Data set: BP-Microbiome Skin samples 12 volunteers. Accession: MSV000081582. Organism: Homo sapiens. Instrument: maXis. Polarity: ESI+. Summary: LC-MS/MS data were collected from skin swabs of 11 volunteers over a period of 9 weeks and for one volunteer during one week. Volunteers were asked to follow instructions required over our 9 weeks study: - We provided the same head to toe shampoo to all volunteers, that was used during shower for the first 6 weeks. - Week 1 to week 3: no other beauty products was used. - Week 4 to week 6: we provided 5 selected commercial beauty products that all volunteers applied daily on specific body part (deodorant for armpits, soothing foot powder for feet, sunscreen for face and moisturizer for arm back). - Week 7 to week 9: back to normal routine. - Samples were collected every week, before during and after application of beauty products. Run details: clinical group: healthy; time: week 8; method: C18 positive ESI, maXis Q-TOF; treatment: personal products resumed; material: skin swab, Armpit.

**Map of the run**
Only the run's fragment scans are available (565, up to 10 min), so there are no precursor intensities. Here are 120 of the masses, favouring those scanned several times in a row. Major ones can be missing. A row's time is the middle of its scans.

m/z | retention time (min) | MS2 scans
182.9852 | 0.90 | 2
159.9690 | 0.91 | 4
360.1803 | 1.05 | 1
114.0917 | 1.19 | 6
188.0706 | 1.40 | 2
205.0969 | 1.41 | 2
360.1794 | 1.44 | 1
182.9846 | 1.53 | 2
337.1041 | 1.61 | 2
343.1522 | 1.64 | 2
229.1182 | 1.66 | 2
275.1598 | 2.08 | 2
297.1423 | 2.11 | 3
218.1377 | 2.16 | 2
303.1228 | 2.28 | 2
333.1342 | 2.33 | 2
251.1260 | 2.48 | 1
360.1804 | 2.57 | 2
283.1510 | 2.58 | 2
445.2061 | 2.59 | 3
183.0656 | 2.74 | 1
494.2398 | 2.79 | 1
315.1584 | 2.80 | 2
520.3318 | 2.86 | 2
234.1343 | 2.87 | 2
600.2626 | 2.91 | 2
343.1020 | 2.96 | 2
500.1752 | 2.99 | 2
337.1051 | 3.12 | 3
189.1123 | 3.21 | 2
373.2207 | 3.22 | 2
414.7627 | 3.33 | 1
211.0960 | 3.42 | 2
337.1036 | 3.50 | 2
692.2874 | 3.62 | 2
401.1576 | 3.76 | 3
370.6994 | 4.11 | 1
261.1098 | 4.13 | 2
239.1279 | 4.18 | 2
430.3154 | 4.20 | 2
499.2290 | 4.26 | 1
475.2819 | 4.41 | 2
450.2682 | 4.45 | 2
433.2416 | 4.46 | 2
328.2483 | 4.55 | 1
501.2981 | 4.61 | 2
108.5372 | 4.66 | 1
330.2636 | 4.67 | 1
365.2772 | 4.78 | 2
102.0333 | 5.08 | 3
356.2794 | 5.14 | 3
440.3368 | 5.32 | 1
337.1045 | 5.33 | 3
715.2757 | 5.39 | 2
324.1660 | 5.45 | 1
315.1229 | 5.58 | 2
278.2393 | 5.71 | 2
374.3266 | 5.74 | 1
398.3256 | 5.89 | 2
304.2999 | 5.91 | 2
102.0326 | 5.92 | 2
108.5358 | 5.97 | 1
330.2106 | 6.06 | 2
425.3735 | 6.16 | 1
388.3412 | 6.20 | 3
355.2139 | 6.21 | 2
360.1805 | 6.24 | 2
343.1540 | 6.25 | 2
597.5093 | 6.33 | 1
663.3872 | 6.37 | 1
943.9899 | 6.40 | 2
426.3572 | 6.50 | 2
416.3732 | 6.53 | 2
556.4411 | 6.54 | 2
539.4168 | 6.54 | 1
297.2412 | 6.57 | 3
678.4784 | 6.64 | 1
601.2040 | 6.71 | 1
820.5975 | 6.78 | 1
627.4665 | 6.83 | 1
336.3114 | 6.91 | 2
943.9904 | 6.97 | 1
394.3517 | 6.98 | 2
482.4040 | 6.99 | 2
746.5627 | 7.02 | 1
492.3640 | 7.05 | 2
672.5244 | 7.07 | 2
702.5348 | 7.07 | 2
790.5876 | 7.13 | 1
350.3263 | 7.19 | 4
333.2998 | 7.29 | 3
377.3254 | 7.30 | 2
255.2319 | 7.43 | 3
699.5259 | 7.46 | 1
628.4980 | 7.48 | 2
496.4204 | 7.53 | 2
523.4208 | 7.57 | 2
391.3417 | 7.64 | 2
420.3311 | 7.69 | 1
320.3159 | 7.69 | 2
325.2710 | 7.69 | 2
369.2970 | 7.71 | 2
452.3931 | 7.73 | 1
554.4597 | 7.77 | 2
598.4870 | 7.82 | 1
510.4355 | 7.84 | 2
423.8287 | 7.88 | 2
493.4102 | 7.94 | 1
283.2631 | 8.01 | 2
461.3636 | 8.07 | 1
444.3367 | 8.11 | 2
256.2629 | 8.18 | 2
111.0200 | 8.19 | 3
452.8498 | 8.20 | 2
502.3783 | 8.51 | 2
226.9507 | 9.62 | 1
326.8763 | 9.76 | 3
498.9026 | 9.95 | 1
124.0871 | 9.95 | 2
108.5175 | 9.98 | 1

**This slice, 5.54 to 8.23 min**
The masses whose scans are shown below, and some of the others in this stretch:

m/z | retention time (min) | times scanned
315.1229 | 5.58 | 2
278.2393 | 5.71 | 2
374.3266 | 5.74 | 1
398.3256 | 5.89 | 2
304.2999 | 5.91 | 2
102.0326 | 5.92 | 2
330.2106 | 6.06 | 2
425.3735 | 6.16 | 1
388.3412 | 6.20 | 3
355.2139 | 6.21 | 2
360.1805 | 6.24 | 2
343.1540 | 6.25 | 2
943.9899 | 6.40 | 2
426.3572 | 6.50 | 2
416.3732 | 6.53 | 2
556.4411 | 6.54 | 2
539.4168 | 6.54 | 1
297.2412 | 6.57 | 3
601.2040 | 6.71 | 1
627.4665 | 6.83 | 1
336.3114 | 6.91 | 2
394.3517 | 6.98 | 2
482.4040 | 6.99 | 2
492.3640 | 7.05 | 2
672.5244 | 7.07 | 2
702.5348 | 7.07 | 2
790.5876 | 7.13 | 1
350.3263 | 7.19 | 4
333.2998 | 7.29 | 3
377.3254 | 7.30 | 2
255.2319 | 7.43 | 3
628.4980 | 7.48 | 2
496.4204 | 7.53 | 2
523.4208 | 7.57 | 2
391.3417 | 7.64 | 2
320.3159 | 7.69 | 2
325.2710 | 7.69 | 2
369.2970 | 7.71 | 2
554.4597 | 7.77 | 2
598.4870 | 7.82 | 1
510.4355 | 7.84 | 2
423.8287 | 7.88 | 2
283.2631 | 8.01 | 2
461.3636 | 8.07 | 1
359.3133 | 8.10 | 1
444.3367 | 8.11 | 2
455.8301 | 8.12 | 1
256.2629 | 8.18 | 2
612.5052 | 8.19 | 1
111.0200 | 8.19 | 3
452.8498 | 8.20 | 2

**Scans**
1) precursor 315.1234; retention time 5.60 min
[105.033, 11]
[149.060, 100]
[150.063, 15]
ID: Assigned product ions: 149.060 C9H9O2+, 105.033 C7H5O+. [M+H]+ of C18H18O5, probably Diethylene glycol dibenzoate, O=C(OCCOCCOC(=O)c1ccccc1)c1ccccc1. Estimated probability 0.84.
Ranked candidates for C18H18O5 [M+H]+: Diethylene glycol dibenzoate, O=C(OCCOCCOC(=O)c1ccccc1)c1ccccc1, p=84% | something else, p=16%

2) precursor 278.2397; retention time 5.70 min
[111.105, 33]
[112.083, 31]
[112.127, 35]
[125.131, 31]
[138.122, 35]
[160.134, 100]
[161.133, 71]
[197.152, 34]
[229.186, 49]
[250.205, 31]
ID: Unassigned.

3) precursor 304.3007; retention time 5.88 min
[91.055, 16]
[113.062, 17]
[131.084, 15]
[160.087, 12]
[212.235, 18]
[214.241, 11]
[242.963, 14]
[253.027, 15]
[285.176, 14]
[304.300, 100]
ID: Tentative composition C21H38N+.

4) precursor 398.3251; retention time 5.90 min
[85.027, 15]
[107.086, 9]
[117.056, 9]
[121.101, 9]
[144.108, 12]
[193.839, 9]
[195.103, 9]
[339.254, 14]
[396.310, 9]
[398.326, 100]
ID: Tentative composition C23H44NO4+. This scan alone may not settle the call.

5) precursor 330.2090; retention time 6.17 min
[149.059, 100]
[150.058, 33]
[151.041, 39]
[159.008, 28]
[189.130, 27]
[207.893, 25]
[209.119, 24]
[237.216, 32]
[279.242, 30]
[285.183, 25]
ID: Tentative formulas, best first: C17H32NO3S+, score 0.25.

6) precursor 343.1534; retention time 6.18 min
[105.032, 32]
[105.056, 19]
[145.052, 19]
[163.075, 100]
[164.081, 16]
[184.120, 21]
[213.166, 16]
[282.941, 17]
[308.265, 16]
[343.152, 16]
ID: [M+H]+ of C20H22O5; probably Di(propylene glycol) dibenzoate, CC(COCC(C)OC(=O)c1ccccc1)OC(=O)c1ccccc1 or a near isomer. Much of the strong signal is not assigned to this ion.

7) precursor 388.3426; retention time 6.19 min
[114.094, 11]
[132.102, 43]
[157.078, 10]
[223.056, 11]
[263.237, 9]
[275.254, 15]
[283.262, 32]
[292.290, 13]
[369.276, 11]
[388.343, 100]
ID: Tentative composition C22H46NO4+.

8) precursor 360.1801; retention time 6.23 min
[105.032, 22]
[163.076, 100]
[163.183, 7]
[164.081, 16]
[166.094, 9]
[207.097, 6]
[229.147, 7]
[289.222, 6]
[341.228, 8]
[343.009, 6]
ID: Elutes with scan 6, and the two masses fit one molecule, C20H22O5, as [M+H]+ there and [M+NH4]+ here. The ion is then C20H26NO5+.

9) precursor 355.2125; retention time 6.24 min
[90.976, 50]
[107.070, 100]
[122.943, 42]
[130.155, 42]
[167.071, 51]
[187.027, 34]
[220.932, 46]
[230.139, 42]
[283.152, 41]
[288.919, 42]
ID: Tentative composition C16H35O6S+. This scan alone may not settle the call. Much of the strong signal is not assigned to this ion.

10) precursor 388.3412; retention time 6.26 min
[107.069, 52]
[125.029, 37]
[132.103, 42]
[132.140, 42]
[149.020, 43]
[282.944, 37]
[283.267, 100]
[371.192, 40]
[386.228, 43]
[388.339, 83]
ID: Tentative composition C22H46NO4+. This scan alone may not settle the call. Much of the strong signal is not assigned to this ion.

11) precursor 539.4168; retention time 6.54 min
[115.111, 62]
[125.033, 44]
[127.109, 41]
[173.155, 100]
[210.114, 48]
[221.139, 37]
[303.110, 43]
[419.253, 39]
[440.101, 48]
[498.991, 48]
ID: Tentative composition C28H59O9+. Much of the strong signal is not assigned to this ion.

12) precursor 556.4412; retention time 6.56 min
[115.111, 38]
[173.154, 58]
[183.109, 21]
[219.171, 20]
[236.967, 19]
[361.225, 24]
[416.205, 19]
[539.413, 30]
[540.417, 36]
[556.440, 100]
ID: Tentative composition C28H62NO9+. This scan alone may not settle the call. Much of the strong signal is not assigned to this ion.

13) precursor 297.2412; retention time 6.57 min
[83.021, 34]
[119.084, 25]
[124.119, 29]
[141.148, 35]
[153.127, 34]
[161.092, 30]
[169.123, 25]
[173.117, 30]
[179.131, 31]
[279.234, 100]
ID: Ion formula C18H33O3+; adduct and structure open. This scan alone may not settle the call. Much of the strong signal is not assigned to this ion.

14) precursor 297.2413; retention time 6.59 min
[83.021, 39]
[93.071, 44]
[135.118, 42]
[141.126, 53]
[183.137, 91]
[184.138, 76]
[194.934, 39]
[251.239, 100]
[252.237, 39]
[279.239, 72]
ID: Ion formula C18H33O3+; adduct and structure open. This scan alone may not settle the call.

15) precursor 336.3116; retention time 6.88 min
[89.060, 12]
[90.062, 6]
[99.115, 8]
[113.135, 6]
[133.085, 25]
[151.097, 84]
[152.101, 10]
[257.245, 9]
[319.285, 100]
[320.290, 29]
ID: [M+NH4]+ of C18H38O4; probably Triethylene Glycol Monododecyl Ether, CCCCCCCCCCCCOCCOCCOCCO or a near isomer. Estimated probability 0.78. Likely class: Organooxygen compounds.

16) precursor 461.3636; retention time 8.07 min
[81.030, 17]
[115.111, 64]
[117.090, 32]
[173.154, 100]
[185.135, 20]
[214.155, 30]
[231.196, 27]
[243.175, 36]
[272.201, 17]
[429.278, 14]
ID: Tentative composition C29H49O4+. This scan alone may not settle the call. Estimated probability 0.69.
Ranked candidates for C29H48O4 [M+H]+: Lexacalcitol, C=C1C(=CC=C2CCCC3(C)C2CCC3C(C)OCCCC(O)(CC)CC)CC(O)CC1O, p=10% | something else, p=90%

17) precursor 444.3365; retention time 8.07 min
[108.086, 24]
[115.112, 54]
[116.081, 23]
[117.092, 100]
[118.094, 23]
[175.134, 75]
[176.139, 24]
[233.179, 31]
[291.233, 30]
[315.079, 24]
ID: Fragments with one fitting formula: 117.092 C6H13O2+.

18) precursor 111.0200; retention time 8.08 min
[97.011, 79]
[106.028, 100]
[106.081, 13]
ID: Tentative composition C2H8O3P+. This scan alone may not settle the call.

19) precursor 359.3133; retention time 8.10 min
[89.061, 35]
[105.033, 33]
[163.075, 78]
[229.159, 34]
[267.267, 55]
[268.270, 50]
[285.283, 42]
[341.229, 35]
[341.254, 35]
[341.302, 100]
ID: Tentative composition C21H43O4+. Much of the strong signal is not assigned to this ion.

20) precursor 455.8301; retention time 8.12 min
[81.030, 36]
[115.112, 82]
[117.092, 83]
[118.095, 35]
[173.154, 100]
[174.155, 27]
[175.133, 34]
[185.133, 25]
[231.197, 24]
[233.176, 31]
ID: Fragments with one fitting formula: 117.092 C6H13O2+.

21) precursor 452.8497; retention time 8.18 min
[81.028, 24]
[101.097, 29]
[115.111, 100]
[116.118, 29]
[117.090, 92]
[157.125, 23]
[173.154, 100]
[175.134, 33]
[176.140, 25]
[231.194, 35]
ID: Fragments with one fitting formula: 116.118 C5H14N3+, 101.097 C6H13O+.

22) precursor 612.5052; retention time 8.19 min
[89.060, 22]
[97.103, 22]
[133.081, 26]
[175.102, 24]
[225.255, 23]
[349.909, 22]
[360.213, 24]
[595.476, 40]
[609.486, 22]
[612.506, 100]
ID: Tentative composition C32H70NO9+. This scan alone may not settle the call.

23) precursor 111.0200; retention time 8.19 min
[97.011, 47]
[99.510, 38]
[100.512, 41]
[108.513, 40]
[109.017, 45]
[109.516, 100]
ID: Tentative composition C2H8O3P+. This scan alone may not settle the call. Much of the strong signal is not assigned to this ion.

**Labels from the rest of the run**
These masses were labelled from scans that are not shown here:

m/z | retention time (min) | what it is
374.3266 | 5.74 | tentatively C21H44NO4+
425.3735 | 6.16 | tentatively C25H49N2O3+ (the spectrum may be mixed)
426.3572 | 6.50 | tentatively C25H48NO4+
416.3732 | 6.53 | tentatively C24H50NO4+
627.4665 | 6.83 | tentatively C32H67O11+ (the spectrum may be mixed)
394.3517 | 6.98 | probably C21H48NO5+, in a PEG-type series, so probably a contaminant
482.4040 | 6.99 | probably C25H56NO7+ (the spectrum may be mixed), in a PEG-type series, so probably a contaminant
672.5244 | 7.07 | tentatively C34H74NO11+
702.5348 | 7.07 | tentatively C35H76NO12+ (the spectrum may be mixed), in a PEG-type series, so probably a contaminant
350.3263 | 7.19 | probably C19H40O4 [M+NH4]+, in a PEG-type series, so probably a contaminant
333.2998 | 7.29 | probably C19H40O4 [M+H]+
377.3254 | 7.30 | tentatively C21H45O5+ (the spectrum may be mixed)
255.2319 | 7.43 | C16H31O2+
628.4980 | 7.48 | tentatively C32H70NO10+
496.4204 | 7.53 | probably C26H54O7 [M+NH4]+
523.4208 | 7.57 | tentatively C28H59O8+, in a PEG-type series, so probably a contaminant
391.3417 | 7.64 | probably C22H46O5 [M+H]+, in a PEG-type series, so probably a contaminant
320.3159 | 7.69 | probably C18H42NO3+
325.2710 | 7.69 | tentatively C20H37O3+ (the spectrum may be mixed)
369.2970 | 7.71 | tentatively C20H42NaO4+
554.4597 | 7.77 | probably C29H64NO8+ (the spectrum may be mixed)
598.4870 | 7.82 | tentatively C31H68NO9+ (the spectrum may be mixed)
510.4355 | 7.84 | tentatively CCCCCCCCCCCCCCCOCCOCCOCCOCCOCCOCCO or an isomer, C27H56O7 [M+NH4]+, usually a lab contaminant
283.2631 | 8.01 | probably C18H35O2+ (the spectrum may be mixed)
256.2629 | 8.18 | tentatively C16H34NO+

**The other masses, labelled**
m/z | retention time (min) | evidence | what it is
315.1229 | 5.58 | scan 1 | likely Diethylene glycol dibenzoate, C18H18O5 [M+H]+, usually a lab contaminant
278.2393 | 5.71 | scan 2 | no label
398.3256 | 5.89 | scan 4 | tentatively C23H44NO4+
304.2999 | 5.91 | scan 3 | tentatively C21H38N+
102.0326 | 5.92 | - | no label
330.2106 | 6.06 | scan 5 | no label
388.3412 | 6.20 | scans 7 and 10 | tentatively C22H46NO4+
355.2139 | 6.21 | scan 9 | tentatively C16H35O6S+ (the spectrum may be mixed)
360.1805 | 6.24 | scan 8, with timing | probably [M+NH4]+ of the molecule that gives 343.1540 (likely Di(propylene glycol) dibenzoate or an isomer), usually a lab contaminant
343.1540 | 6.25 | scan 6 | likely Di(propylene glycol) dibenzoate or an isomer, C20H22O5 [M+H]+ (the spectrum may be mixed), usually a lab contaminant
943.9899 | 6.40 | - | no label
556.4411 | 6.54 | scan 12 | tentatively C28H62NO9+ (the spectrum may be mixed)
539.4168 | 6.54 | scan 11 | tentatively C28H59O9+ (the spectrum may be mixed)
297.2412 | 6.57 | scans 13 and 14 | probably C18H33O3+ (the spectrum may be mixed)
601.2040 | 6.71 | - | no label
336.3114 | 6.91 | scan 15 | likely Triethylene Glycol Monododecyl Ether or an isomer, C18H38O4 [M+NH4]+, usually a lab contaminant
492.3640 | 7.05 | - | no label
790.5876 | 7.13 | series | likely a PEG-type polymer or detergent, in a series with steps of C2H4O
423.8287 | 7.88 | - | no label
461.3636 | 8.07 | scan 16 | tentatively C29H49O4+
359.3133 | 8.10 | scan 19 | tentatively C21H43O4+ (the spectrum may be mixed)
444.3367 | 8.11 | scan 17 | no label
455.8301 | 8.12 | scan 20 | no label
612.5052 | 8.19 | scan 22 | tentatively C32H70NO9+
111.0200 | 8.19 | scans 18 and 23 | tentatively C2H8O3P+
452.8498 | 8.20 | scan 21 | no label

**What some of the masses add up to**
- At 6.25 min, 2 masses probably come from one molecule, likely Di(propylene glycol) dibenzoate or an isomer (C20H22O5), usually a lab contaminant: 343.1540 [M+H]+ and 360.1805 [M+NH4]+.